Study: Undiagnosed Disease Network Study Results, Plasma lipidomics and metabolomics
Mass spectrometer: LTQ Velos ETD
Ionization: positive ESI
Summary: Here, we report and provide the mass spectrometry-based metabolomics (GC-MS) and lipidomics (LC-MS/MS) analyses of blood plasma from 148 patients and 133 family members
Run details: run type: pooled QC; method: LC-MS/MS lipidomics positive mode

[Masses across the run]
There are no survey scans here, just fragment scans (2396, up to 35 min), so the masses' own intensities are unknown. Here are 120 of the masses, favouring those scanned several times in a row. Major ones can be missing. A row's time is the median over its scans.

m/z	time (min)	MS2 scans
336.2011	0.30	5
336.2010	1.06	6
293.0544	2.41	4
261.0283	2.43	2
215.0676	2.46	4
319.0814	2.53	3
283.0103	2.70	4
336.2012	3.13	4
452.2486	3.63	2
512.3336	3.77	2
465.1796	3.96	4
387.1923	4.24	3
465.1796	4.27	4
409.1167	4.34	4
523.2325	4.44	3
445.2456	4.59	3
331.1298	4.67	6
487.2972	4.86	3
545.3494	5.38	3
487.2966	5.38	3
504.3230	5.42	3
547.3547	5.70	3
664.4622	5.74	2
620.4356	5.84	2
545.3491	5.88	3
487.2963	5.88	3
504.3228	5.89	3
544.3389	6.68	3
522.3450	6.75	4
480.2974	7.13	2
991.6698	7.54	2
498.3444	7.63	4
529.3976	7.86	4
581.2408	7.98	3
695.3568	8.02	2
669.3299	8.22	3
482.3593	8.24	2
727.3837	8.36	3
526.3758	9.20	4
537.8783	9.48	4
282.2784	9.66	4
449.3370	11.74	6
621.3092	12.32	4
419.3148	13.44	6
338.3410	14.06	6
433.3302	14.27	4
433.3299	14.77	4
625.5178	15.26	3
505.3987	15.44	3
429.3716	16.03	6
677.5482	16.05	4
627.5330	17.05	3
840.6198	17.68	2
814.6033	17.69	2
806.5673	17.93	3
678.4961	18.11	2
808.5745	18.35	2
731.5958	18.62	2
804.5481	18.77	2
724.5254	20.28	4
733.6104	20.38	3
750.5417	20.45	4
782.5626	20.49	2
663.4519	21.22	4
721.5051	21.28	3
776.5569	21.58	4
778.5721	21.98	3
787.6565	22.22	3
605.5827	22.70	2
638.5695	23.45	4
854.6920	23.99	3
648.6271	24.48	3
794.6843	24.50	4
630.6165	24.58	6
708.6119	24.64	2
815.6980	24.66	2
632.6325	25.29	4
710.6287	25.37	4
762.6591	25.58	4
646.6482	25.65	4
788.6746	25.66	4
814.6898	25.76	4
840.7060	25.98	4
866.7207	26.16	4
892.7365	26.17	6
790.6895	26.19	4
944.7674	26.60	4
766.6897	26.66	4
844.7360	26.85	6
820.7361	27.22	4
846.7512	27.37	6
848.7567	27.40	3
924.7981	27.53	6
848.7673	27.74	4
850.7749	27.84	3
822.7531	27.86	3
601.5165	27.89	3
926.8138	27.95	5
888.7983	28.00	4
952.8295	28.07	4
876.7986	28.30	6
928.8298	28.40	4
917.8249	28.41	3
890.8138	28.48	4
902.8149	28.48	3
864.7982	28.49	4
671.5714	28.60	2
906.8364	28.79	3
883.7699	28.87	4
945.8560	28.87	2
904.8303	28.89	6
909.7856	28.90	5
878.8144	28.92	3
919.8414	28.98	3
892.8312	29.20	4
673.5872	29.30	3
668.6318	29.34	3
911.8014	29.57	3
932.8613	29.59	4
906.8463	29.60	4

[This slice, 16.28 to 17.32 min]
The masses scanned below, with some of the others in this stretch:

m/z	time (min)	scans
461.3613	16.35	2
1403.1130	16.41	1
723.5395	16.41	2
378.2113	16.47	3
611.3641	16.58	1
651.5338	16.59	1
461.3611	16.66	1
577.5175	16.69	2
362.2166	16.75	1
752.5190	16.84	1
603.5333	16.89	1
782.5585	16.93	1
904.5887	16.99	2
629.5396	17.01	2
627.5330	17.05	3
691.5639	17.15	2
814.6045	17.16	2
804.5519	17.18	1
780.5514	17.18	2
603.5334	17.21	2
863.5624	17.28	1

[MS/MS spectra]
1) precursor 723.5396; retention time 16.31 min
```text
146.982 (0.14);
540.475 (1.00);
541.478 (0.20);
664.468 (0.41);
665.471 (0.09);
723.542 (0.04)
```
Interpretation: A weak lead: SM 34:2;O2, C39H77N2O6P, [M+Na]+. (p = 0.53).
Assigned peaks: 723.542 C39H77N2NaO6P+ precursor | 664.468 C36H68NNaO6P+ (C3H9N lost) | 146.982 C2H5NaO4P+

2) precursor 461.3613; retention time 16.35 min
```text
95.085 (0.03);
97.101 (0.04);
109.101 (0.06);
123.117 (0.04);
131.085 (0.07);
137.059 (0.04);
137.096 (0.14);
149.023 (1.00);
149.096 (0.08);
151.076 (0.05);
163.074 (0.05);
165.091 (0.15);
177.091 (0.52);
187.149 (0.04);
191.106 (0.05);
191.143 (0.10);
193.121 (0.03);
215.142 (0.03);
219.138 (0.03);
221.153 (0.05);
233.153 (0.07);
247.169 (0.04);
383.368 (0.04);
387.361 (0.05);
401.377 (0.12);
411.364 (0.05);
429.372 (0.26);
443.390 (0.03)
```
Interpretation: Ion formula probably C29H49O4+. (p = 0.87).
Assigned peaks: 387.361 C27H47O+ (C2H2O3 lost) | 247.169 C16H23O2+ | 233.153 C15H21O2+ | 221.153 C14H21O2+ | 191.143 C13H19O+ | 191.106 C12H15O2+ | 177.091 C11H13O2+ | 165.091 C10H13O2+ | 163.074 C10H11O2+ | 149.096 C10H13O+ | 149.023 C8H5O3+ | 137.096 C9H13O+ | 131.085 C10H11+ | 109.101 C8H13+ | 97.101 C7H13+

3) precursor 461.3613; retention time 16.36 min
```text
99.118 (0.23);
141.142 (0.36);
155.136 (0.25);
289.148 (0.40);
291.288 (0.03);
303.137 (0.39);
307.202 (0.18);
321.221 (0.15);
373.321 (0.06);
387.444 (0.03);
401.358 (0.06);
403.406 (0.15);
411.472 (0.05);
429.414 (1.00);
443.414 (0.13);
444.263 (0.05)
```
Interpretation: Ion formula probably C29H49O4+. A better scan would help confirm this. Much of the strong signal is not assigned to this ion.

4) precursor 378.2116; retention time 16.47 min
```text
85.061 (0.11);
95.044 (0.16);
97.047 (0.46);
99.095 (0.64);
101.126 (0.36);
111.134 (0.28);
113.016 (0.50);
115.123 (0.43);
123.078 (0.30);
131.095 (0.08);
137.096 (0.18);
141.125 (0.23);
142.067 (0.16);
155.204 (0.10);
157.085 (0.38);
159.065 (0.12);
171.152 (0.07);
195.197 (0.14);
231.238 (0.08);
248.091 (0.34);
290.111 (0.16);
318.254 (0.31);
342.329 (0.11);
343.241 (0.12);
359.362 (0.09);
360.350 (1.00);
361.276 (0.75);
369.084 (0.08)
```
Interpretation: Small ions: 137.096 C9H13O+, 115.123 C6H15N2+.

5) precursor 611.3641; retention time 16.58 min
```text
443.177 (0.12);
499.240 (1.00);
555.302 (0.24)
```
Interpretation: Ion formula probably C40H52O3P+. (p = 0.66).
Assigned peaks: 555.302 C36H44O3P+ (C4H8 lost) | 499.240 C32H36O3P+ | 443.177 C28H28O3P+
Possible structures for C40H51O3P [M+H]+ (probability): CC(C)(C)c1ccc(OP(Oc2ccc(-c3ccccc3)cc2)Oc2ccc(C(C)(C)C)cc2C(C)(C)C)c(C(C)(C)C)c1 (in silico) 0.10 | none of these 0.90

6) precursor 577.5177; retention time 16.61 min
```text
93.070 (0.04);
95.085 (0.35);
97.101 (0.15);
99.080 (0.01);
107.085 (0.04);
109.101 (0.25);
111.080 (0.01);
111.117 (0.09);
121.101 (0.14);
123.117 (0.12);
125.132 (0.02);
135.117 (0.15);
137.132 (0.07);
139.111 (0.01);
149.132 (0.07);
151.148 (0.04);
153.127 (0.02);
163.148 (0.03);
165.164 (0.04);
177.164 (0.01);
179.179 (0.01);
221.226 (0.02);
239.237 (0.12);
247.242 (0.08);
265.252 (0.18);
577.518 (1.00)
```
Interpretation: The ion is C37H69O4+. (p = 1.00).
Assigned peaks: 577.518 C37H69O4+ precursor | 265.252 C18H33O+ | 247.242 C18H31+ | 239.237 C16H31O+ | 221.226 C16H29+ | 165.164 C12H21+ | 163.148 C12H19+ | 153.127 C10H17O+ | 151.148 C11H19+ | 149.132 C11H17+ | 137.132 C10H17+ | 135.117 C10H15+ | 125.132 C9H17+ | 123.117 C9H15+ | 121.101 C9H13+ | 111.117 C8H15+ | 109.101 C8H13+ | 107.085 C8H11+ | 97.101 C7H13+ | 95.085 C7H11+ | 93.070 C7H9+

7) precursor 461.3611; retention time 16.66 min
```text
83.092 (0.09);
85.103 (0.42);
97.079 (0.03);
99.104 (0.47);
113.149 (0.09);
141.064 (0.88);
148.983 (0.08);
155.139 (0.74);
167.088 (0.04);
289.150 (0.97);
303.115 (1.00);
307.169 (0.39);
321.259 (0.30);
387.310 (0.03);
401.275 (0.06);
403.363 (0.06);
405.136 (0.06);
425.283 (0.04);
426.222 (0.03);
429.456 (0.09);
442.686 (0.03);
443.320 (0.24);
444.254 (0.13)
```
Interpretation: Ion formula probably C29H49O4+. A better scan would help confirm this. Much of the strong signal is not assigned to this ion.

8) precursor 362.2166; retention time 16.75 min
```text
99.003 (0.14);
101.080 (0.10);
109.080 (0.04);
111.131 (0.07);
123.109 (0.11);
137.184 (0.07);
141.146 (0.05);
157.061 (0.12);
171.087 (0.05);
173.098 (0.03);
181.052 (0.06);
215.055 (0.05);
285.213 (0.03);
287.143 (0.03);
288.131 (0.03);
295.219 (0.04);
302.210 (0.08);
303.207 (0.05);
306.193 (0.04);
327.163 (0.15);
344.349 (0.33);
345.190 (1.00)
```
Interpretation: Likely formula C17H28O7 ([M+NH4]+, ion C17H32NO7+). A better scan would help confirm this. (p = 0.75).
Assigned peaks: 345.190 C17H29O7+ (NH3 lost)

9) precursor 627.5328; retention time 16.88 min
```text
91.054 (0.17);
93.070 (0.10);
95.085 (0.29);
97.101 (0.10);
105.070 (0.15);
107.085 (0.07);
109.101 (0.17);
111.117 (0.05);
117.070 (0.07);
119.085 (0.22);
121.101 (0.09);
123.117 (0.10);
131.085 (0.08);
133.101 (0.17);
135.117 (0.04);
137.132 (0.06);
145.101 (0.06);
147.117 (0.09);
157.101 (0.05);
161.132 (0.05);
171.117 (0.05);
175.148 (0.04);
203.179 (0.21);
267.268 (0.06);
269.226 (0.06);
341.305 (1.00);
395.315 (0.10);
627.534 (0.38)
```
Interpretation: Ion formula probably C41H71O4+.
Assigned peaks: 627.534 C41H71O4+ precursor | 395.315 C24H43O4+ | 341.305 C21H41O3+ | 269.226 C20H29+ | 267.268 C18H35O+ | 203.179 C15H23+ | 175.148 C13H19+ | 171.117 C13H15+ | 161.132 C12H17+ | 157.101 C12H13+ | 147.117 C11H15+ | 145.101 C11H13+ | 137.132 C10H17+ | 135.117 C10H15+ | 133.101 C10H13+ | 131.085 C10H11+ | 123.117 C9H15+ | 121.101 C9H13+ | 119.085 C9H11+ | 117.070 C9H9+ | 111.117 C8H15+ | 109.101 C8H13+ | 107.085 C8H11+ | 105.070 C8H9+ | 97.101 C7H13+ | 95.085 C7H11+ | 93.070 C7H9+ | 91.054 C7H7+

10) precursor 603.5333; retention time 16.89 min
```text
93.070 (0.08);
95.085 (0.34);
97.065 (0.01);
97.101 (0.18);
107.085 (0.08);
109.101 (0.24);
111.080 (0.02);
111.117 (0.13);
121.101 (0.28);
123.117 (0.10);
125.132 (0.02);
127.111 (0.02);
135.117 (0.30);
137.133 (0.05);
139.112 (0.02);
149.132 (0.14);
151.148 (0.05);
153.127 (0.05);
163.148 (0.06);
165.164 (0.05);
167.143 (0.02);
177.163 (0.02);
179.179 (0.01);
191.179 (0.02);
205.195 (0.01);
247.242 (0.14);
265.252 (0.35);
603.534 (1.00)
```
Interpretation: Likely formula C39H72O5 ([M+H-H2O]+, ion C39H71O4+). (p = 0.96).
Assigned peaks: 603.534 C39H71O4+ precursor | 265.252 C18H33O+ | 247.242 C18H31+ | 191.179 C14H23+ | 177.163 C13H21+ | 167.143 C11H19O+ | 165.164 C12H21+ | 163.148 C12H19+ | 153.127 C10H17O+ | 151.148 C11H19+ | 149.132 C11H17+ | 139.112 C9H15O+ | 137.133 C10H17+ | 135.117 C10H15+ | 127.111 C8H15O+ | 125.132 C9H17+ | 123.117 C9H15+ | 121.101 C9H13+ | 111.117 C8H15+ | 111.080 C7H11O+ | 109.101 C8H13+ | 107.085 C8H11+ | 97.101 C7H13+ | 97.065 C6H9O+ | 95.085 C7H11+ | 93.070 C7H9+

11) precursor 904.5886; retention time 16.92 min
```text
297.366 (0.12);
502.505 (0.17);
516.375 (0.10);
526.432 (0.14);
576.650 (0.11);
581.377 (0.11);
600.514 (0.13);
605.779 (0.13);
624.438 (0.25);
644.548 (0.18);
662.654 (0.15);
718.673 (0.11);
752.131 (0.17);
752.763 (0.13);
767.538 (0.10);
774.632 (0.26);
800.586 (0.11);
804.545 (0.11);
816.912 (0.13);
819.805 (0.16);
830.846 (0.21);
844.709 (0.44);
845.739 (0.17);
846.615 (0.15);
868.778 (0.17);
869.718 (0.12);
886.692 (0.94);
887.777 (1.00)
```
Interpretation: Ion formula probably C47H87NO13P+. A better scan would help confirm this.

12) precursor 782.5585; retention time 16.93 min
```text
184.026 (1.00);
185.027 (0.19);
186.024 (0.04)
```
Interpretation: Ion formula probably C44H79NO8P+. The selected precursor is its M+2 isotope peak.

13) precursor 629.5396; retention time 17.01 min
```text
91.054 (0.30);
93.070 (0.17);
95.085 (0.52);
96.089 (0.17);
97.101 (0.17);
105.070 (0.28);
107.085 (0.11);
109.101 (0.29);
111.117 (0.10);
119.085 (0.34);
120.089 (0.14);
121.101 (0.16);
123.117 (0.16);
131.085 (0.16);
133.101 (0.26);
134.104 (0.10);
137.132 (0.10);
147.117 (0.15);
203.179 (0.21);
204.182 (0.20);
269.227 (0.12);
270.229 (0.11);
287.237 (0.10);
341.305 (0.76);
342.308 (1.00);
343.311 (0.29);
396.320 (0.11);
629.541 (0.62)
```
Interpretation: Ion formula probably C41H71O4+. The selected precursor is its M+2 isotope peak. (p = 0.86)

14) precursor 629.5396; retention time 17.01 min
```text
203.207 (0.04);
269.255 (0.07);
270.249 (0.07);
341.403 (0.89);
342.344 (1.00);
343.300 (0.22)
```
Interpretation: Ion formula probably C41H71O4+. The selected precursor is its M+2 isotope peak.

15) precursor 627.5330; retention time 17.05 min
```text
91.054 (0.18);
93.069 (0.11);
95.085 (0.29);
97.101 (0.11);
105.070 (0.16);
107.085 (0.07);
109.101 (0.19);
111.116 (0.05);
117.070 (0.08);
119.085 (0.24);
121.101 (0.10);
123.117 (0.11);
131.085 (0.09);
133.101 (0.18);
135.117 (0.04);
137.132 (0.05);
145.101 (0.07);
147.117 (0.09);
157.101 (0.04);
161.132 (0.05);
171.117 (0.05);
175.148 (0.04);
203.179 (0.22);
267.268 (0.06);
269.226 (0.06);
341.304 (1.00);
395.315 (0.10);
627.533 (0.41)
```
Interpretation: Ion formula probably C41H71O4+.
Assigned peaks: 627.533 C41H71O4+ precursor | 395.315 C24H43O4+ | 341.304 C21H41O3+ | 269.226 C20H29+ | 267.268 C18H35O+ | 203.179 C15H23+ | 175.148 C13H19+ | 171.117 C13H15+ | 161.132 C12H17+ | 157.101 C12H13+ | 147.117 C11H15+ | 145.101 C11H13+ | 137.132 C10H17+ | 135.117 C10H15+ | 133.101 C10H13+ | 131.085 C10H11+ | 123.117 C9H15+ | 121.101 C9H13+ | 119.085 C9H11+ | 117.070 C9H9+ | 111.116 C8H15+ | 109.101 C8H13+ | 107.085 C8H11+ | 105.070 C8H9+ | 97.101 C7H13+ | 95.085 C7H11+ | 93.069 C7H9+ | 91.054 C7H7+

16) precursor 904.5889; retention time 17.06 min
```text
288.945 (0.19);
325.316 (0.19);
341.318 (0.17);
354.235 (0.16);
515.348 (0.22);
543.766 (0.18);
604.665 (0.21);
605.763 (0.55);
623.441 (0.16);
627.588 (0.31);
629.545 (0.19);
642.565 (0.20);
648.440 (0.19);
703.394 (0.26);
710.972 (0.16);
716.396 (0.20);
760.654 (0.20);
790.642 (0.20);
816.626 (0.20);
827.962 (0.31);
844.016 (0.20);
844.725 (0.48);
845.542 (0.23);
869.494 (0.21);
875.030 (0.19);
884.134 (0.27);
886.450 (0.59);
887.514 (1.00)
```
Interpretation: Ion formula probably C47H87NO13P+. Much of the strong signal is not assigned to this ion.

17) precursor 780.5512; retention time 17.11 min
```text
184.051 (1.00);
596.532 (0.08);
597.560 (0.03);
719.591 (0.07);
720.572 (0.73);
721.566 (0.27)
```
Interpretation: Ion formula probably C44H79NO8P+. A better scan would help confirm this. (p = 0.78).
Assigned peaks: 184.051 C12H8O2+•

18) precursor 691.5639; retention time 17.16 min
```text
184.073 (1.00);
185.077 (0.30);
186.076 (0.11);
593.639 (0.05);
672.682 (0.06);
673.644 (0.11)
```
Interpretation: Likely inorganic or metal-containing ion. A better scan would help confirm this. (p = 0.77)

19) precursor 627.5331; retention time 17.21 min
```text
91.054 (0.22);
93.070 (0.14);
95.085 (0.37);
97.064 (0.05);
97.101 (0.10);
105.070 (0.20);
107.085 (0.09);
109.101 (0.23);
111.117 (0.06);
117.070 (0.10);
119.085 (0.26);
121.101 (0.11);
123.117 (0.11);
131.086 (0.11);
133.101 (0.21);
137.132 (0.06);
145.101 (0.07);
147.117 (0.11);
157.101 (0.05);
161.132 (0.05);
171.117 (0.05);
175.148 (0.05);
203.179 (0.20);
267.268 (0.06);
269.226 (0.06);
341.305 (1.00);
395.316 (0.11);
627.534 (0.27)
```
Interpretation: Ion formula probably C41H71O4+.
Assigned peaks: 627.534 C41H71O4+ precursor | 395.316 C24H43O4+ | 341.305 C21H41O3+ | 269.226 C20H29+ | 267.268 C18H35O+ | 203.179 C15H23+ | 175.148 C13H19+ | 171.117 C13H15+ | 161.132 C12H17+ | 157.101 C12H13+ | 147.117 C11H15+ | 145.101 C11H13+ | 137.132 C10H17+ | 133.101 C10H13+ | 131.086 C10H11+ | 123.117 C9H15+ | 121.101 C9H13+ | 119.085 C9H11+ | 117.070 C9H9+ | 111.117 C8H15+ | 109.101 C8H13+ | 107.085 C8H11+ | 105.070 C8H9+ | 97.101 C7H13+ | 97.064 C6H9O+ | 95.085 C7H11+ | 93.070 C7H9+ | 91.054 C7H7+

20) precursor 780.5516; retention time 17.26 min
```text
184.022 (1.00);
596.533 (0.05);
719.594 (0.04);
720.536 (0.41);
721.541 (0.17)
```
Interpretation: Ion formula probably C44H79NO8P+. A better scan would help confirm this.

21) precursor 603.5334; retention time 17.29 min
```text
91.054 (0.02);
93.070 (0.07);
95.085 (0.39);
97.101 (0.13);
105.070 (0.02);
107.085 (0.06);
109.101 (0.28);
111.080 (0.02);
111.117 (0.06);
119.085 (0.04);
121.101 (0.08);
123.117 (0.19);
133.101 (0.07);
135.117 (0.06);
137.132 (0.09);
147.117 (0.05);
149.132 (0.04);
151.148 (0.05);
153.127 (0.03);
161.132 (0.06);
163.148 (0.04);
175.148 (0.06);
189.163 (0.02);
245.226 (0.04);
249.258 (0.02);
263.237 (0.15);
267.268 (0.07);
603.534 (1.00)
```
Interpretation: Likely formula C39H72O5 ([M+H-H2O]+, ion C39H71O4+). (p = 0.92).
Assigned peaks: 603.534 C39H71O4+ precursor | 267.268 C18H35O+ | 263.237 C18H31O+ | 249.258 C18H33+ | 245.226 C18H29+ | 189.163 C14H21+ | 175.148 C13H19+ | 163.148 C12H19+ | 161.132 C12H17+ | 153.127 C10H17O+ | 151.148 C11H19+ | 149.132 C11H17+ | 147.117 C11H15+ | 137.132 C10H17+ | 135.117 C10H15+ | 133.101 C10H13+ | 123.117 C9H15+ | 121.101 C9H13+ | 119.085 C9H11+ | 111.117 C8H15+ | 109.101 C8H13+ | 107.085 C8H11+ | 105.070 C8H9+ | 97.101 C7H13+ | 95.085 C7H11+ | 93.070 C7H9+ | 91.054 C7H7+

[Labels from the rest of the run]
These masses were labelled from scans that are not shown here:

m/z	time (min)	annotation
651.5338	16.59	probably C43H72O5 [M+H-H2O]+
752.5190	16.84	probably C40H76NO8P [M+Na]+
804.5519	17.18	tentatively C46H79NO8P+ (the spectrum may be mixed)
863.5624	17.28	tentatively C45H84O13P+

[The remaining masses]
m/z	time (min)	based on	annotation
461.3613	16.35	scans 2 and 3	tentatively C29H49O4+
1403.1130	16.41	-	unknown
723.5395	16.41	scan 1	tentatively SM 34:2;O2, C39H77N2O6P [M+Na]+
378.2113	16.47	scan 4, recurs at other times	unknown (perhaps background, or a peak's tail)
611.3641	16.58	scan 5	tentatively C40H52O3P+
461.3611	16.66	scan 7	tentatively C29H49O4+ (the spectrum may be mixed)
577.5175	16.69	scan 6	C37H69O4+
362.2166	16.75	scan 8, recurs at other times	probably C17H28O7 [M+NH4]+ (perhaps background, or a peak's tail)
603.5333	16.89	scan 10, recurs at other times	probably C39H72O5 [M+H-H2O]+ (perhaps background, or a peak's tail)
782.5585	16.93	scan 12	perhaps an isotope peak of C44H79NO8P+
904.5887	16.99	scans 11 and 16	tentatively C47H87NO13P+
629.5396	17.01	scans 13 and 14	perhaps an isotope peak of C41H71O4+
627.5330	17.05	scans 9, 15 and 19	tentatively C41H71O4+
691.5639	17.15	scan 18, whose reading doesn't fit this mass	unknown
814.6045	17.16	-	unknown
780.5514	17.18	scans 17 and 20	tentatively C44H79NO8P+
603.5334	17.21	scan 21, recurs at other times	probably C39H72O5 [M+H-H2O]+ (perhaps background, or a peak's tail)